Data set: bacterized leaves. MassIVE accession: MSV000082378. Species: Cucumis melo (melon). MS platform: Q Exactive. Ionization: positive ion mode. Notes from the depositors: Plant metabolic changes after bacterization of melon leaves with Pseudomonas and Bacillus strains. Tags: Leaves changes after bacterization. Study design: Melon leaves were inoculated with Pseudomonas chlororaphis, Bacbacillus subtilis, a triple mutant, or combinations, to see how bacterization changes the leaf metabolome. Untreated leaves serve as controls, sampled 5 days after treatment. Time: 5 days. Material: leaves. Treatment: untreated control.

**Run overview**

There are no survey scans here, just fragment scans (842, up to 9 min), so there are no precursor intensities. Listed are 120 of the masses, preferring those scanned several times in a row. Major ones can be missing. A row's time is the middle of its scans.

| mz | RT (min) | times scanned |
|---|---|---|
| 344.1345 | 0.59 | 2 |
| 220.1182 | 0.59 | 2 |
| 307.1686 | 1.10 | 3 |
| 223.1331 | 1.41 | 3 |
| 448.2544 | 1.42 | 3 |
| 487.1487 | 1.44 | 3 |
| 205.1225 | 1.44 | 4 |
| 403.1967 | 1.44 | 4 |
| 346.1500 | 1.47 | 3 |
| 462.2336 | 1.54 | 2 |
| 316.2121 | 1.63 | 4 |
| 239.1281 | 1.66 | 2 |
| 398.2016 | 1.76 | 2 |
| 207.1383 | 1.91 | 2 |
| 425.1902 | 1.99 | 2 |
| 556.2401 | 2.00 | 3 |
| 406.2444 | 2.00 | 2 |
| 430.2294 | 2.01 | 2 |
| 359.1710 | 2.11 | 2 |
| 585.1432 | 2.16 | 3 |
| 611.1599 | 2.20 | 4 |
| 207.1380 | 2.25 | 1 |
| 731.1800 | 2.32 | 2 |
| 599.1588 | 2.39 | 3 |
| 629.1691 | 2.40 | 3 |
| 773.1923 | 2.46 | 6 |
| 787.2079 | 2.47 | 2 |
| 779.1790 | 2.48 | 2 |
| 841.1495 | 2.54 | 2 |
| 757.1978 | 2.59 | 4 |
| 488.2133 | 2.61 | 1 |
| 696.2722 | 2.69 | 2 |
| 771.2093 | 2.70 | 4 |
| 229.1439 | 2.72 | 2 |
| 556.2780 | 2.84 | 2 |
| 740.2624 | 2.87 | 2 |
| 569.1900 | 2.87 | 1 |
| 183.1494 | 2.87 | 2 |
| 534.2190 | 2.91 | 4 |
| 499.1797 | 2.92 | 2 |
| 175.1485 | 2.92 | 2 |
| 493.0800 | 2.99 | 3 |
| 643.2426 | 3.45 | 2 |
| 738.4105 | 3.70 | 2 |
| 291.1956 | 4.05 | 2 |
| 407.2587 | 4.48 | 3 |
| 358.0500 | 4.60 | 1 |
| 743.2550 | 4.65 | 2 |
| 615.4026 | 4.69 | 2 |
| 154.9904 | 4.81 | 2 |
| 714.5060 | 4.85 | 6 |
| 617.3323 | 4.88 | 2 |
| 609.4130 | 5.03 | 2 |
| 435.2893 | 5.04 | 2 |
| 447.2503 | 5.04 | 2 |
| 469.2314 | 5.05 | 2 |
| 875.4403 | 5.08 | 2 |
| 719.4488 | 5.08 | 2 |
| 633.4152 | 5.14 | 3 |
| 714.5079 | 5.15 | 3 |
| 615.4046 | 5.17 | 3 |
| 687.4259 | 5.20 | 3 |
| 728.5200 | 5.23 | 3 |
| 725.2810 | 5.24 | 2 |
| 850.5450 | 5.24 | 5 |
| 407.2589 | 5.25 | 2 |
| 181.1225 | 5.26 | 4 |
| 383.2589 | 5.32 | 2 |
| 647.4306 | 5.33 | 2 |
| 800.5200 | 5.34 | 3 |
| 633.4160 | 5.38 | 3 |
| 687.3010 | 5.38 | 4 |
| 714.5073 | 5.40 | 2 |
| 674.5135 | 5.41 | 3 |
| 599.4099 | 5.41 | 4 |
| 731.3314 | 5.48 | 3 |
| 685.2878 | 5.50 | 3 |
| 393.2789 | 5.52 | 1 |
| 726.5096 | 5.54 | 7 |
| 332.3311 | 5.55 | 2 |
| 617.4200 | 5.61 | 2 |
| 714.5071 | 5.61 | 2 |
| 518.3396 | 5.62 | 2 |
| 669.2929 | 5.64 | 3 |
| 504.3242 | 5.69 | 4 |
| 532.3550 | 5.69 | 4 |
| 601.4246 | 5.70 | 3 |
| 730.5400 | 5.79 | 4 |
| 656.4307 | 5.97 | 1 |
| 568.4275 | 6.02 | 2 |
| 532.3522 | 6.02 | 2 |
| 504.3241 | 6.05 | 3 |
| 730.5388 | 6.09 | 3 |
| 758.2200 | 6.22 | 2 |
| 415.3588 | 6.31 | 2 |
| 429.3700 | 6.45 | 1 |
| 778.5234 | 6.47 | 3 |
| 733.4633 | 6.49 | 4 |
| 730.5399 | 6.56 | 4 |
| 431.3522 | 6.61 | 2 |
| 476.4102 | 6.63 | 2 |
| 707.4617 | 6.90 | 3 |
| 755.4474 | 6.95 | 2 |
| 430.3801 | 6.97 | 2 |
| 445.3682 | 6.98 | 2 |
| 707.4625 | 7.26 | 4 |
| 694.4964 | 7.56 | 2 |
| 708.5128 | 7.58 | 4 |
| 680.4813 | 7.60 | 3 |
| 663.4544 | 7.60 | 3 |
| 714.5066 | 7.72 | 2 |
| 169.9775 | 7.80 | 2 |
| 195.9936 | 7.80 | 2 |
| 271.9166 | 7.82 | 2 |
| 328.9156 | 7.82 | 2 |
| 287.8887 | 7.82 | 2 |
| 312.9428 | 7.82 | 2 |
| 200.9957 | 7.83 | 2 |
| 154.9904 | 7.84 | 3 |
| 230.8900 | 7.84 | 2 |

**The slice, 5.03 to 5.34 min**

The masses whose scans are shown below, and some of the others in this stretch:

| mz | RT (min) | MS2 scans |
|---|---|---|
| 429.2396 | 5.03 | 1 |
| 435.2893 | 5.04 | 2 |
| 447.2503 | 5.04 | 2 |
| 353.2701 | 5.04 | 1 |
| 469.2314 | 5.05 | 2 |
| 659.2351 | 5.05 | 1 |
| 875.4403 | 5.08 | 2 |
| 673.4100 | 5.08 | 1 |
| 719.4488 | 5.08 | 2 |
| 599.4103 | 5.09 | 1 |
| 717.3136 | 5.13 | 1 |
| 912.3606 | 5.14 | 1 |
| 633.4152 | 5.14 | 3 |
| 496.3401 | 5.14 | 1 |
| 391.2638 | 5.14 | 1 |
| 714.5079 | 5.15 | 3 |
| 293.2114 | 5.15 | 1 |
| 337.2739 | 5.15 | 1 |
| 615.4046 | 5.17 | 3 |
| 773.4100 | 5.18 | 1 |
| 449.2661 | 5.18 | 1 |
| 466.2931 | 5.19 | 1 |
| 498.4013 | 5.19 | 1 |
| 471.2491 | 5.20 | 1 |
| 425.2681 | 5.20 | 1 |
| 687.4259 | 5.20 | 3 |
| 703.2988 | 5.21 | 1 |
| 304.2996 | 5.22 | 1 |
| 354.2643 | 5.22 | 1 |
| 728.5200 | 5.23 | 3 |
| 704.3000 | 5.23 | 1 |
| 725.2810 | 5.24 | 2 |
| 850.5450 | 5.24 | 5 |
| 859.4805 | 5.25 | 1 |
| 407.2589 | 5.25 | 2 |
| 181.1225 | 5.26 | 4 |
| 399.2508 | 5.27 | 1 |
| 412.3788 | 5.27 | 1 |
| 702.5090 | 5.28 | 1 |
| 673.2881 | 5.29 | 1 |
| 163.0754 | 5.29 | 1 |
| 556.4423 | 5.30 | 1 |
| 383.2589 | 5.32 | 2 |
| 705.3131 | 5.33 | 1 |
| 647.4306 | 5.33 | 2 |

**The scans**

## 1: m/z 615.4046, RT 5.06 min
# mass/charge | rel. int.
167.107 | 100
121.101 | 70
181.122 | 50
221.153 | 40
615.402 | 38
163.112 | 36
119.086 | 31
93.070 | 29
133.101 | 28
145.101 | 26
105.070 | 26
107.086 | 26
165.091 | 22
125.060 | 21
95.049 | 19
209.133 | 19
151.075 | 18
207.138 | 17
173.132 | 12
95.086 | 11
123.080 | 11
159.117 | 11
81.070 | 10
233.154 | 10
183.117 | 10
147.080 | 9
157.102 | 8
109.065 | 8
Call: Best ion formula, uncertain: C40H55O5+.
Peak formulas, by exact mass: 615.402: precursor; 233.154: C15H21O2+; 221.153: C14H21O2+; 209.133: C16H17+; 207.138: C13H19O2+; 183.117: C14H15+; 181.122: C11H17O2+; 173.132: C13H17+; 167.107: C10H15O2+; 165.091: C10H13O2+; 163.112: C11H15O+; 159.117: C12H15+; 157.102: C12H13+; 151.075: C9H11O2+; 147.080: C10H11O+; 145.101: C11H13+; 133.101: C10H13+; 125.060: C7H9O2+; 123.080: C8H11O+; 121.101: C9H13+; 119.086: C9H11+; 109.065: C7H9O+; 107.086: C8H11+; 105.070: C8H9+; 95.086: C7H11+; 95.049: C6H7O+; 93.070: C7H9+; 81.070: C6H9+

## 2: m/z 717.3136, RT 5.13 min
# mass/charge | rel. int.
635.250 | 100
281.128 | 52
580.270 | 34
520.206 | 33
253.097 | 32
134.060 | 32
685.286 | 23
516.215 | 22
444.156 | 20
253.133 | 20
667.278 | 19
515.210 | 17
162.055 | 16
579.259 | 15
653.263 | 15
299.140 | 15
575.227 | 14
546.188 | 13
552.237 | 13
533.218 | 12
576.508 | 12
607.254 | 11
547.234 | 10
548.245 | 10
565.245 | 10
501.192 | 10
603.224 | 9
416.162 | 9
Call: Ranked ion formulas (unconfirmed): C39H49N4O5S2+, score 0.18. Neutral losses: CH4O to 685.286.

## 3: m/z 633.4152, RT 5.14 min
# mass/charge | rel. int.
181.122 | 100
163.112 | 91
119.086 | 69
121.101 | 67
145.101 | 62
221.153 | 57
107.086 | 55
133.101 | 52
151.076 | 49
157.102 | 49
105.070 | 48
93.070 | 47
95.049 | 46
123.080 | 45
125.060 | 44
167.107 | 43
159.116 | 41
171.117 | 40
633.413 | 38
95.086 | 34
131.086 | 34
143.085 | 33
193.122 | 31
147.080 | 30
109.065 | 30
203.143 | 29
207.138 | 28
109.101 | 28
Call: Best ion formula, uncertain: C40H57O6+.
Peak formulas, by exact mass: 633.413: precursor; 221.153: C14H21O2+; 207.138: C13H19O2+; 203.143: C14H19O+; 193.122: C12H17O2+; 181.122: C11H17O2+; 171.117: C13H15+; 167.107: C10H15O2+; 163.112: C11H15O+; 159.116: C12H15+; 157.102: C12H13+; 151.076: C9H11O2+; 147.080: C10H11O+; 145.101: C11H13+; 143.085: C11H11+; 133.101: C10H13+; 131.086: C10H11+; 125.060: C7H9O2+; 123.080: C8H11O+; 121.101: C9H13+; 119.086: C9H11+; 109.101: C8H13+; 109.065: C7H9O+; 107.086: C8H11+; 105.070: C8H9+; 95.086: C7H11+; 95.049: C6H7O+; 93.070: C7H9+

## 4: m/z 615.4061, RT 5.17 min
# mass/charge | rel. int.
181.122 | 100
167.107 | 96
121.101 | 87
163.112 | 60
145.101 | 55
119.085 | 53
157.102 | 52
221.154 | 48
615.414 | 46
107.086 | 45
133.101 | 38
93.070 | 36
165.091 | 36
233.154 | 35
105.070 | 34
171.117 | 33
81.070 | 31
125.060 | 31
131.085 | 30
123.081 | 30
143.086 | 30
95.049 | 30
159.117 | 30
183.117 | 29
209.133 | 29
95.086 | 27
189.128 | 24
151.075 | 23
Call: Best ion formula, uncertain: C40H55O5+.
Peak formulas, by exact mass: 233.154: C15H21O2+; 221.154: C14H21O2+; 209.133: C16H17+; 189.128: C13H17O+; 183.117: C14H15+; 181.122: C11H17O2+; 171.117: C13H15+; 167.107: C10H15O2+; 165.091: C10H13O2+; 163.112: C11H15O+; 159.117: C12H15+; 157.102: C12H13+; 151.075: C9H11O2+; 145.101: C11H13+; 143.086: C11H11+; 133.101: C10H13+; 131.085: C10H11+; 125.060: C7H9O2+; 123.081: C8H11O+; 121.101: C9H13+; 119.085: C9H11+; 107.086: C8H11+; 105.070: C8H9+; 95.086: C7H11+; 95.049: C6H7O+; 93.070: C7H9+; 81.070: C6H9+

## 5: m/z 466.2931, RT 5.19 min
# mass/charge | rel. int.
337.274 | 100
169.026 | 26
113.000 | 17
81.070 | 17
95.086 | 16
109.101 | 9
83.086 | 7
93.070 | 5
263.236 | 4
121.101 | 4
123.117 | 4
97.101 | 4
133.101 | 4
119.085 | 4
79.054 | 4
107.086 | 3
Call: [M+NH4]+ of C22H41O7P; a weak lead is CCCCCC=CCC=CCCCCCCCC(=O)OCC(O)COP(=O)(O)OC or something close to it.
Peak formulas, by exact mass: 337.274: C21H37O3+; 263.236: C18H31O+; 169.026: C4H10O5P+; 123.117: C9H15+; 121.101: C9H13+; 113.000: CH6O4P+; 109.101: C8H13+; 97.101: C7H13+; 95.086: C7H11+; 93.070: C7H9+; 83.086: C6H11+; 81.070: C6H9+

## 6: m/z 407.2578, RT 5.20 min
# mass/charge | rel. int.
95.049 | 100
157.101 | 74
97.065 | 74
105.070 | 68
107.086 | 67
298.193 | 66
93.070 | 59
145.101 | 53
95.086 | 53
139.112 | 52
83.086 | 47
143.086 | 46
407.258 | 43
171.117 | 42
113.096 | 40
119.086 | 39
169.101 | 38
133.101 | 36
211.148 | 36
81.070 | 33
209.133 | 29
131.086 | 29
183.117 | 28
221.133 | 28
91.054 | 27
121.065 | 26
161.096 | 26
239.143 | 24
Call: Best ion formula, uncertain: C27H35O3+.
Peak formulas, by exact mass: 407.258: precursor; 298.193: C20H26O2+•; 239.143: C17H19O+; 221.133: C17H17+; 211.148: C16H19+; 209.133: C16H17+; 183.117: C14H15+; 171.117: C13H15+; 169.101: C13H13+; 161.096: C11H13O+; 157.101: C12H13+; 145.101: C11H13+; 143.086: C11H11+; 139.112: C9H15O+; 133.101: C10H13+; 131.086: C10H11+; 121.065: C8H9O+; 119.086: C9H11+; 113.096: C7H13O+; 107.086: C8H11+; 105.070: C8H9+; 97.065: C6H9O+; 95.086: C7H11+; 95.049: C6H7O+; 93.070: C7H9+; 91.054: C7H7+; 83.086: C6H11+; 81.070: C6H9+

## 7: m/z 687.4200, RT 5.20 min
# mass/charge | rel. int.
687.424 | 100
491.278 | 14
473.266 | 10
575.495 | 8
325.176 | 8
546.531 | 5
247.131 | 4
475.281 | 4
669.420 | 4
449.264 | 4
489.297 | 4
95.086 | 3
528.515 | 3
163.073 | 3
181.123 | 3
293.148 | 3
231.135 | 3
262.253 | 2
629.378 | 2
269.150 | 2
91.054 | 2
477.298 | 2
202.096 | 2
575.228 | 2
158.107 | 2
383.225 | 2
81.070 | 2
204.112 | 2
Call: Fragments with one fitting formula: 95.086 C7H11+, 91.054 C7H7+, 81.070 C6H9+. Often a marker: 91.054 (benzyl or tropylium); isomers are possible.

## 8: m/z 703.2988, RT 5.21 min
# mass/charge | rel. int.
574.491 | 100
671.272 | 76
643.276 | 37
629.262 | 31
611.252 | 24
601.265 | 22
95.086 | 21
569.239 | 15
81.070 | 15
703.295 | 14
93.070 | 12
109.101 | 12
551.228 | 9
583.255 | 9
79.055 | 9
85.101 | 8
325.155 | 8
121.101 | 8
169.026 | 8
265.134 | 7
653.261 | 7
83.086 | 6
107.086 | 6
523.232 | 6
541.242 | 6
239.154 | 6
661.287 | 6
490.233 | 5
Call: Neutral losses: CH4O to 671.272, C2H4O2 to 643.276. Fragments with one fitting formula: 121.101 C9H13+, 109.101 C8H13+, 107.086 C8H11+, 95.086 C7H11+, 93.070 C7H9+, 85.101 C6H13+, 83.086 C6H11+, 81.070 C6H9+, 79.055 C6H7+.

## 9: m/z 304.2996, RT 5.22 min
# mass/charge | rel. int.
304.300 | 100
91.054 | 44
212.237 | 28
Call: [M]+ of C21H38N: Benzododecinium, CCCCCCCCCCCC[N+](C)(C)Cc1ccccc1, or an isomer much like it. Class: Benzene and substituted derivatives.
Peak formulas, by exact mass: 304.300: precursor; 212.237: C14H30N+ (loss of C7H8); 91.054: C7H7+

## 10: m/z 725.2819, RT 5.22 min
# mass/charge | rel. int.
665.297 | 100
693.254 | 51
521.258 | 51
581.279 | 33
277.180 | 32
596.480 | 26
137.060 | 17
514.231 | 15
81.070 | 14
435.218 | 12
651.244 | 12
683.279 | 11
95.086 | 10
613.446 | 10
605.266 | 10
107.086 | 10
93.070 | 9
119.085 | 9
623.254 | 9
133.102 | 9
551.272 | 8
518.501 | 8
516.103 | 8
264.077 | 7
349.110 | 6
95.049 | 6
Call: Neutral losses: CH4O to 693.254. Fragments with one fitting formula: 133.102 C10H13+, 119.085 C9H11+, 107.086 C8H11+, 95.086 C7H11+, 95.049 C6H7O+, 93.070 C7H9+, 81.070 C6H9+.

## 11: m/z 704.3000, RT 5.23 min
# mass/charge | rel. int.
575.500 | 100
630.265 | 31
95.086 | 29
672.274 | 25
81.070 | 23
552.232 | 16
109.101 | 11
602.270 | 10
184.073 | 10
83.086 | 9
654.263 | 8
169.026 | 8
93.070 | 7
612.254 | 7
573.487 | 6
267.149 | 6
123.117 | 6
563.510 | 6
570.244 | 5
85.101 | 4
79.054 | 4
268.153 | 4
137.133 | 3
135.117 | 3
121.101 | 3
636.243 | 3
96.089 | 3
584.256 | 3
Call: Neutral losses: CH4O to 672.274. Fragments with one fitting formula: 123.117 C9H15+, 109.101 C8H13+, 95.086 C7H11+, 93.070 C7H9+, 83.086 C6H11+, 81.070 C6H9+.

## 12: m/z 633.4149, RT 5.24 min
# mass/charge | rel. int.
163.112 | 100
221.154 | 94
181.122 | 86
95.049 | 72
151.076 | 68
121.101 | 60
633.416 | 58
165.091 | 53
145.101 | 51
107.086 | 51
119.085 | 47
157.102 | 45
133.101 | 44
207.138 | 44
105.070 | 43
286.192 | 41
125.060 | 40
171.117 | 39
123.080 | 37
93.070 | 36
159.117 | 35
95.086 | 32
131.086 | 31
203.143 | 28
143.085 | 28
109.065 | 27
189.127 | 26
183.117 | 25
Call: Best ion formula, uncertain: C40H57O6+.
Peak formulas, by exact mass: 633.416: precursor; 286.192: C19H26O2+•; 221.154: C14H21O2+; 207.138: C13H19O2+; 203.143: C14H19O+; 189.127: C13H17O+; 183.117: C14H15+; 181.122: C11H17O2+; 171.117: C13H15+; 165.091: C10H13O2+; 163.112: C11H15O+; 159.117: C12H15+; 157.102: C12H13+; 151.076: C9H11O2+; 145.101: C11H13+; 143.085: C11H11+; 133.101: C10H13+; 131.086: C10H11+; 125.060: C7H9O2+; 123.080: C8H11O+; 121.101: C9H13+; 119.085: C9H11+; 109.065: C7H9O+; 107.086: C8H11+; 105.070: C8H9+; 95.086: C7H11+; 95.049: C6H7O+; 93.070: C7H9+

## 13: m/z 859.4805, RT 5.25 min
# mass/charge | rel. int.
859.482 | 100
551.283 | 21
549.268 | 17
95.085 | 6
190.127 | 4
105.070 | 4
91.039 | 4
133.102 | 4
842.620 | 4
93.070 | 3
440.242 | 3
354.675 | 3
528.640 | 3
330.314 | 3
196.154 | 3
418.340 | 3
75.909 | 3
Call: Fragments with one fitting formula: 105.070 C8H9+, 95.085 C7H11+, 93.070 C7H9+, 91.039 C3H7O3+.

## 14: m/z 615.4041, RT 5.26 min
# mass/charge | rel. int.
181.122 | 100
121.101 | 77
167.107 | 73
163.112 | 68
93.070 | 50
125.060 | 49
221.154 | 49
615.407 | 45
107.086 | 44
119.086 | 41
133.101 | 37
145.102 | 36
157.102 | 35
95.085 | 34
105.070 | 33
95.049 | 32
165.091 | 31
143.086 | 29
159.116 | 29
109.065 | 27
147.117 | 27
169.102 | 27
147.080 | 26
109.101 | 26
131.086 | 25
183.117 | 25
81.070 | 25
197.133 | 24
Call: Best ion formula, uncertain: C40H55O5+.
Peak formulas, by exact mass: 615.407: precursor; 221.154: C14H21O2+; 197.133: C15H17+; 183.117: C14H15+; 181.122: C11H17O2+; 169.102: C13H13+; 167.107: C10H15O2+; 165.091: C10H13O2+; 163.112: C11H15O+; 159.116: C12H15+; 157.102: C12H13+; 147.117: C11H15+; 147.080: C10H11O+; 145.102: C11H13+; 143.086: C11H11+; 133.101: C10H13+; 131.086: C10H11+; 125.060: C7H9O2+; 121.101: C9H13+; 119.086: C9H11+; 109.101: C8H13+; 109.065: C7H9O+; 107.086: C8H11+; 105.070: C8H9+; 95.085: C7H11+; 95.049: C6H7O+; 93.070: C7H9+; 81.070: C6H9+

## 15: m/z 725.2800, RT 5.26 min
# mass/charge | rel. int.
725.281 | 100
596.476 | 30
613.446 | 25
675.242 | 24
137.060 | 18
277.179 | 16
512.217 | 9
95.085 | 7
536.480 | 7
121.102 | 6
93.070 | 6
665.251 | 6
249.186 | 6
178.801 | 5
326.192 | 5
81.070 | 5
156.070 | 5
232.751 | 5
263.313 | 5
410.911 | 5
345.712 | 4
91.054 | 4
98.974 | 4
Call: Best ion formula, uncertain: C37H42N4NaO10+. Another ion of the same compound would help confirm this.

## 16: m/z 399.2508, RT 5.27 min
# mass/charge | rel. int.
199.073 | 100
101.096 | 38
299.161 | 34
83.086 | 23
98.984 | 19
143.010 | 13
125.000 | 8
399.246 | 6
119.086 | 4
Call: [M+H]+, C18H39O7P, CCCCOCCOP(=O)(OCCOCCCC)OCCOCCCC, Tri(butoxyethyl)phosphate [level 2].
Peak formulas, by exact mass: 399.246: precursor; 299.161: C12H28O6P+; 199.073: C6H16O5P+; 143.010: C2H8O5P+; 125.000: C2H6O4P+; 101.096: C6H13O+; 98.984: H4O4P+; 83.086: C6H11+

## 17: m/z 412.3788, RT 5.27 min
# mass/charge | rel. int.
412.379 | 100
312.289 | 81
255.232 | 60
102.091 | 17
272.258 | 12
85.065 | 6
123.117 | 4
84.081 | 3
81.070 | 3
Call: Likely formula C25H49NO3 ([M+H]+, ion C25H50NO3+). Class: Fatty Acyls.
Peak formulas, by exact mass: 412.379: precursor; 312.289: C19H38NO2+; 272.258: C16H34NO2+; 255.232: C16H31O2+; 123.117: C9H15+; 102.091: C5H12NO+; 85.065: C5H9O+; 84.081: C5H10N+
Ranked candidates for C25H49NO3 [M+H]+: CCCCCCCCCCCCCC(=O)OCCN1C(C)(C)CC(O)CC1(C)C (in silico) 0.18; something else 0.82

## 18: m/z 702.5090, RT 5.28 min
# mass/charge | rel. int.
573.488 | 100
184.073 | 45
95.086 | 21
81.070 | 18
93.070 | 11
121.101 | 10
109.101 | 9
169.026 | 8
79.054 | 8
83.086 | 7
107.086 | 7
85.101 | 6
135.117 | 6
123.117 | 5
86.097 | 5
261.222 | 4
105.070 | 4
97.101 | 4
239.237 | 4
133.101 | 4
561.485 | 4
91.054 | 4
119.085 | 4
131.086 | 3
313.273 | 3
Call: The ion is C38H73NO8P+. Class: Glycerophospholipids.
Peak formulas, by exact mass: 573.488: C37H65O4+; 261.222: C18H29O+; 239.237: C16H31O+; 184.073: C5H15NO4P+; 169.026: C4H10O5P+; 135.117: C10H15+; 123.117: C9H15+; 121.101: C9H13+; 109.101: C8H13+; 107.086: C8H11+; 105.070: C8H9+; 97.101: C7H13+; 95.086: C7H11+; 93.070: C7H9+; 86.097: C5H12N+; 85.101: C6H13+; 83.086: C6H11+; 81.070: C6H9+; 79.054: C6H7+

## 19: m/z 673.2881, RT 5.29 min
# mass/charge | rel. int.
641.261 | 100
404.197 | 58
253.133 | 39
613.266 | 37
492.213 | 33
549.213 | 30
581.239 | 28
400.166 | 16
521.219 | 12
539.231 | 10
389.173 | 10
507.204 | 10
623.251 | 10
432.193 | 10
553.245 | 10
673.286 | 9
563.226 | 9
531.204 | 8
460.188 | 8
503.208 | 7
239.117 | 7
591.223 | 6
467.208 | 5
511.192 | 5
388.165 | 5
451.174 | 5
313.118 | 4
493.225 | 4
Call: Likely formula C36H40N4O9 ([M+H]+, ion C36H41N4O9+). Class: Tetrapyrroles and derivatives.
Peak formulas, by exact mass: 673.286: precursor; 641.261: C35H37N4O8+ (loss of CH4O); 623.251: C35H35N4O7+; 613.266: C34H37N4O7+ (loss of C2H4O2); 591.223: C34H31N4O6+; 581.239: C33H33N4O6+ (loss of C3H8O3); 549.213: C31H33O9+; 503.208: C30H31O7+; 492.213: C27H30N3O6+; 432.193: C25H26N3O4+; 404.197: C24H26N3O3+; 400.166: C24H22N3O3+; 389.173: C23H23N3O3+•; 388.165: C23H22N3O3+; 313.118: C17H17N2O4+; 253.133: C16H17N2O+; 239.117: C15H15N2O+

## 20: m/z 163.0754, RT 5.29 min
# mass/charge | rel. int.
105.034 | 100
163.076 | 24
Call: Likely formula C10H10O2 ([M+H]+, ion C10H11O2+).
Peak formulas, by exact mass: 163.076: precursor; 105.034: C7H5O+ (loss of C3H6O)
Ranked candidates for C10H10O2 [M+H]+: Allyl benzoate, C=CCOC(=O)c1ccccc1 0.37; Benzoylacetone, CC(=O)CC(=O)c1ccccc1 0.25; 1-(7-methoxycyclohepta-1,3,4,6-tetraen-1-yl)ethanone, COC1=CC=C=CC=C1C(C)=O 0.12; something else 0.26

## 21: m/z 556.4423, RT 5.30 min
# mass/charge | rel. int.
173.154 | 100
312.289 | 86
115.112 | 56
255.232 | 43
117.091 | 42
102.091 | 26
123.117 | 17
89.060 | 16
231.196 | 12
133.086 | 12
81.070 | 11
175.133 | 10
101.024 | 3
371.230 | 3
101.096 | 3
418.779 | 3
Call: The ion is C28H62NO9+.
Peak formulas, by exact mass: 255.232: C16H31O2+; 231.196: C13H27O3+; 175.133: C9H19O3+; 173.154: C10H21O2+; 133.086: C6H13O3+; 123.117: C9H15+; 117.091: C6H13O2+; 115.112: C7H15O+; 89.060: C4H9O2+; 81.070: C6H9+

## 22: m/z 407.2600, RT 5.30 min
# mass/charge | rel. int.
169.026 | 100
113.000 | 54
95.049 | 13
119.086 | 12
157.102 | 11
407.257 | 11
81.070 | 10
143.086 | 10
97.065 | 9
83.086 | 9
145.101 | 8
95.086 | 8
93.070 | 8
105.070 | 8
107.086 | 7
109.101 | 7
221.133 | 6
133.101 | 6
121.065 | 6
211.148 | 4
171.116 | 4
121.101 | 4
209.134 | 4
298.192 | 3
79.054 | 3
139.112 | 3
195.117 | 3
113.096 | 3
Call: Best ion formula, uncertain: C27H35O3+. This scan alone may not settle the call. Much of the strong signal is not assigned to this ion.

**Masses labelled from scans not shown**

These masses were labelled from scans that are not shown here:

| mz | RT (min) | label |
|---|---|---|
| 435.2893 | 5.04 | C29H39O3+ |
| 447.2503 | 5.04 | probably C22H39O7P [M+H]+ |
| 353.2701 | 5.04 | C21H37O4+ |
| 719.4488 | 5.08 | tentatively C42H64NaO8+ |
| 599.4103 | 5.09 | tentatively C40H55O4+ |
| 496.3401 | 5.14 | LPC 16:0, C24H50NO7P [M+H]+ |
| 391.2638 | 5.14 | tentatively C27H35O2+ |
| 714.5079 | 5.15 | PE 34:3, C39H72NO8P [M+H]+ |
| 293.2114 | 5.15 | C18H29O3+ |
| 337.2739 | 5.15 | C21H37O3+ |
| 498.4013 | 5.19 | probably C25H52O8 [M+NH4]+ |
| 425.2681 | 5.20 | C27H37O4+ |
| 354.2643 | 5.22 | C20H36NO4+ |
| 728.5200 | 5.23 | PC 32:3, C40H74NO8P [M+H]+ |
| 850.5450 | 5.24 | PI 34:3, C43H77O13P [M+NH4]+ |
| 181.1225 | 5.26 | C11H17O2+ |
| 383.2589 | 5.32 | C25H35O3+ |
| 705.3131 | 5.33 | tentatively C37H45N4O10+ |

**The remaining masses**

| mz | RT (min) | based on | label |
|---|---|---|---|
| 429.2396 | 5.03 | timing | probably [M+H-H2O]+ of the molecule that gives 447.2503 (C22H39O7P) |
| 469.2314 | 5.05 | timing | probably [M+Na]+ of the molecule that gives 447.2503 (C22H39O7P) |
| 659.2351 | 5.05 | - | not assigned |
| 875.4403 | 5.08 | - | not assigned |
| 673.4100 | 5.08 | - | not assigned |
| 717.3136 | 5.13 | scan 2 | not assigned |
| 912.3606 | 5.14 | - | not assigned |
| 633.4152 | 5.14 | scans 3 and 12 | tentatively C40H57O6+ |
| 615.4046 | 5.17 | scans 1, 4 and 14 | tentatively C40H55O5+ |
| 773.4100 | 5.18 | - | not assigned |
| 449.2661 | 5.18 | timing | probably [M+H]+ of the molecule that gives 466.2931 (tentatively CCCCCC=CCC=CCCCCCCCC(=O)OCC(O)COP(=O)(O)OC or an isomer) |
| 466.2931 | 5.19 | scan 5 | tentatively CCCCCC=CCC=CCCCCCCCC(=O)OCC(O)COP(=O)(O)OC or an isomer, C22H41O7P [M+NH4]+ |
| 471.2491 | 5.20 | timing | probably [M+Na]+ of the molecule that gives 466.2931 (tentatively CCCCCC=CCC=CCCCCCCCC(=O)OCC(O)COP(=O)(O)OC or an isomer) |
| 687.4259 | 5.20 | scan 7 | not assigned |
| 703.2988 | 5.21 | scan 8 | not assigned |
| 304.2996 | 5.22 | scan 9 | Benzododecinium or an isomer, C21H38N [M]+, usually a lab contaminant |
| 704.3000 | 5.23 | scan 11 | not assigned |
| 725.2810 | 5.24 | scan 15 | tentatively C37H42N4NaO10+ |
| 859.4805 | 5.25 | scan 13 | not assigned |
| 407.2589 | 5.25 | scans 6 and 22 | tentatively C27H35O3+ |
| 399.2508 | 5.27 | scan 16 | putatively Tri(butoxyethyl)phosphate, C18H39O7P [M+H]+, usually a lab contaminant |
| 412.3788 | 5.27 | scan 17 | probably C25H49NO3 [M+H]+ |
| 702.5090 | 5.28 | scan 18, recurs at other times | C38H73NO8P+ (perhaps background, or a peak's tail) |
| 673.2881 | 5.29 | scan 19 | probably C36H40N4O9 [M+H]+ |
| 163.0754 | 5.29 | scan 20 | probably C10H10O2 [M+H]+ |
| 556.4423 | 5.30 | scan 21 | C28H62NO9+ |
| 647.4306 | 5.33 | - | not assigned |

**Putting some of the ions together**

- At 5.04 min, 3 masses probably come from one molecule, C22H39O7P: 447.2503 [M+H]+, 469.2314 [M+Na]+ and 429.2396 [M+H-H2O]+.
- At 5.19 min, 3 masses probably come from one molecule, tentatively CCCCCC=CCC=CCCCCCCCC(=O)OCC(O)COP(=O)(O)OC or an isomer (C22H41O7P): 466.2931 [M+NH4]+, 449.2661 [M+H]+ and 471.2491 [M+Na]+.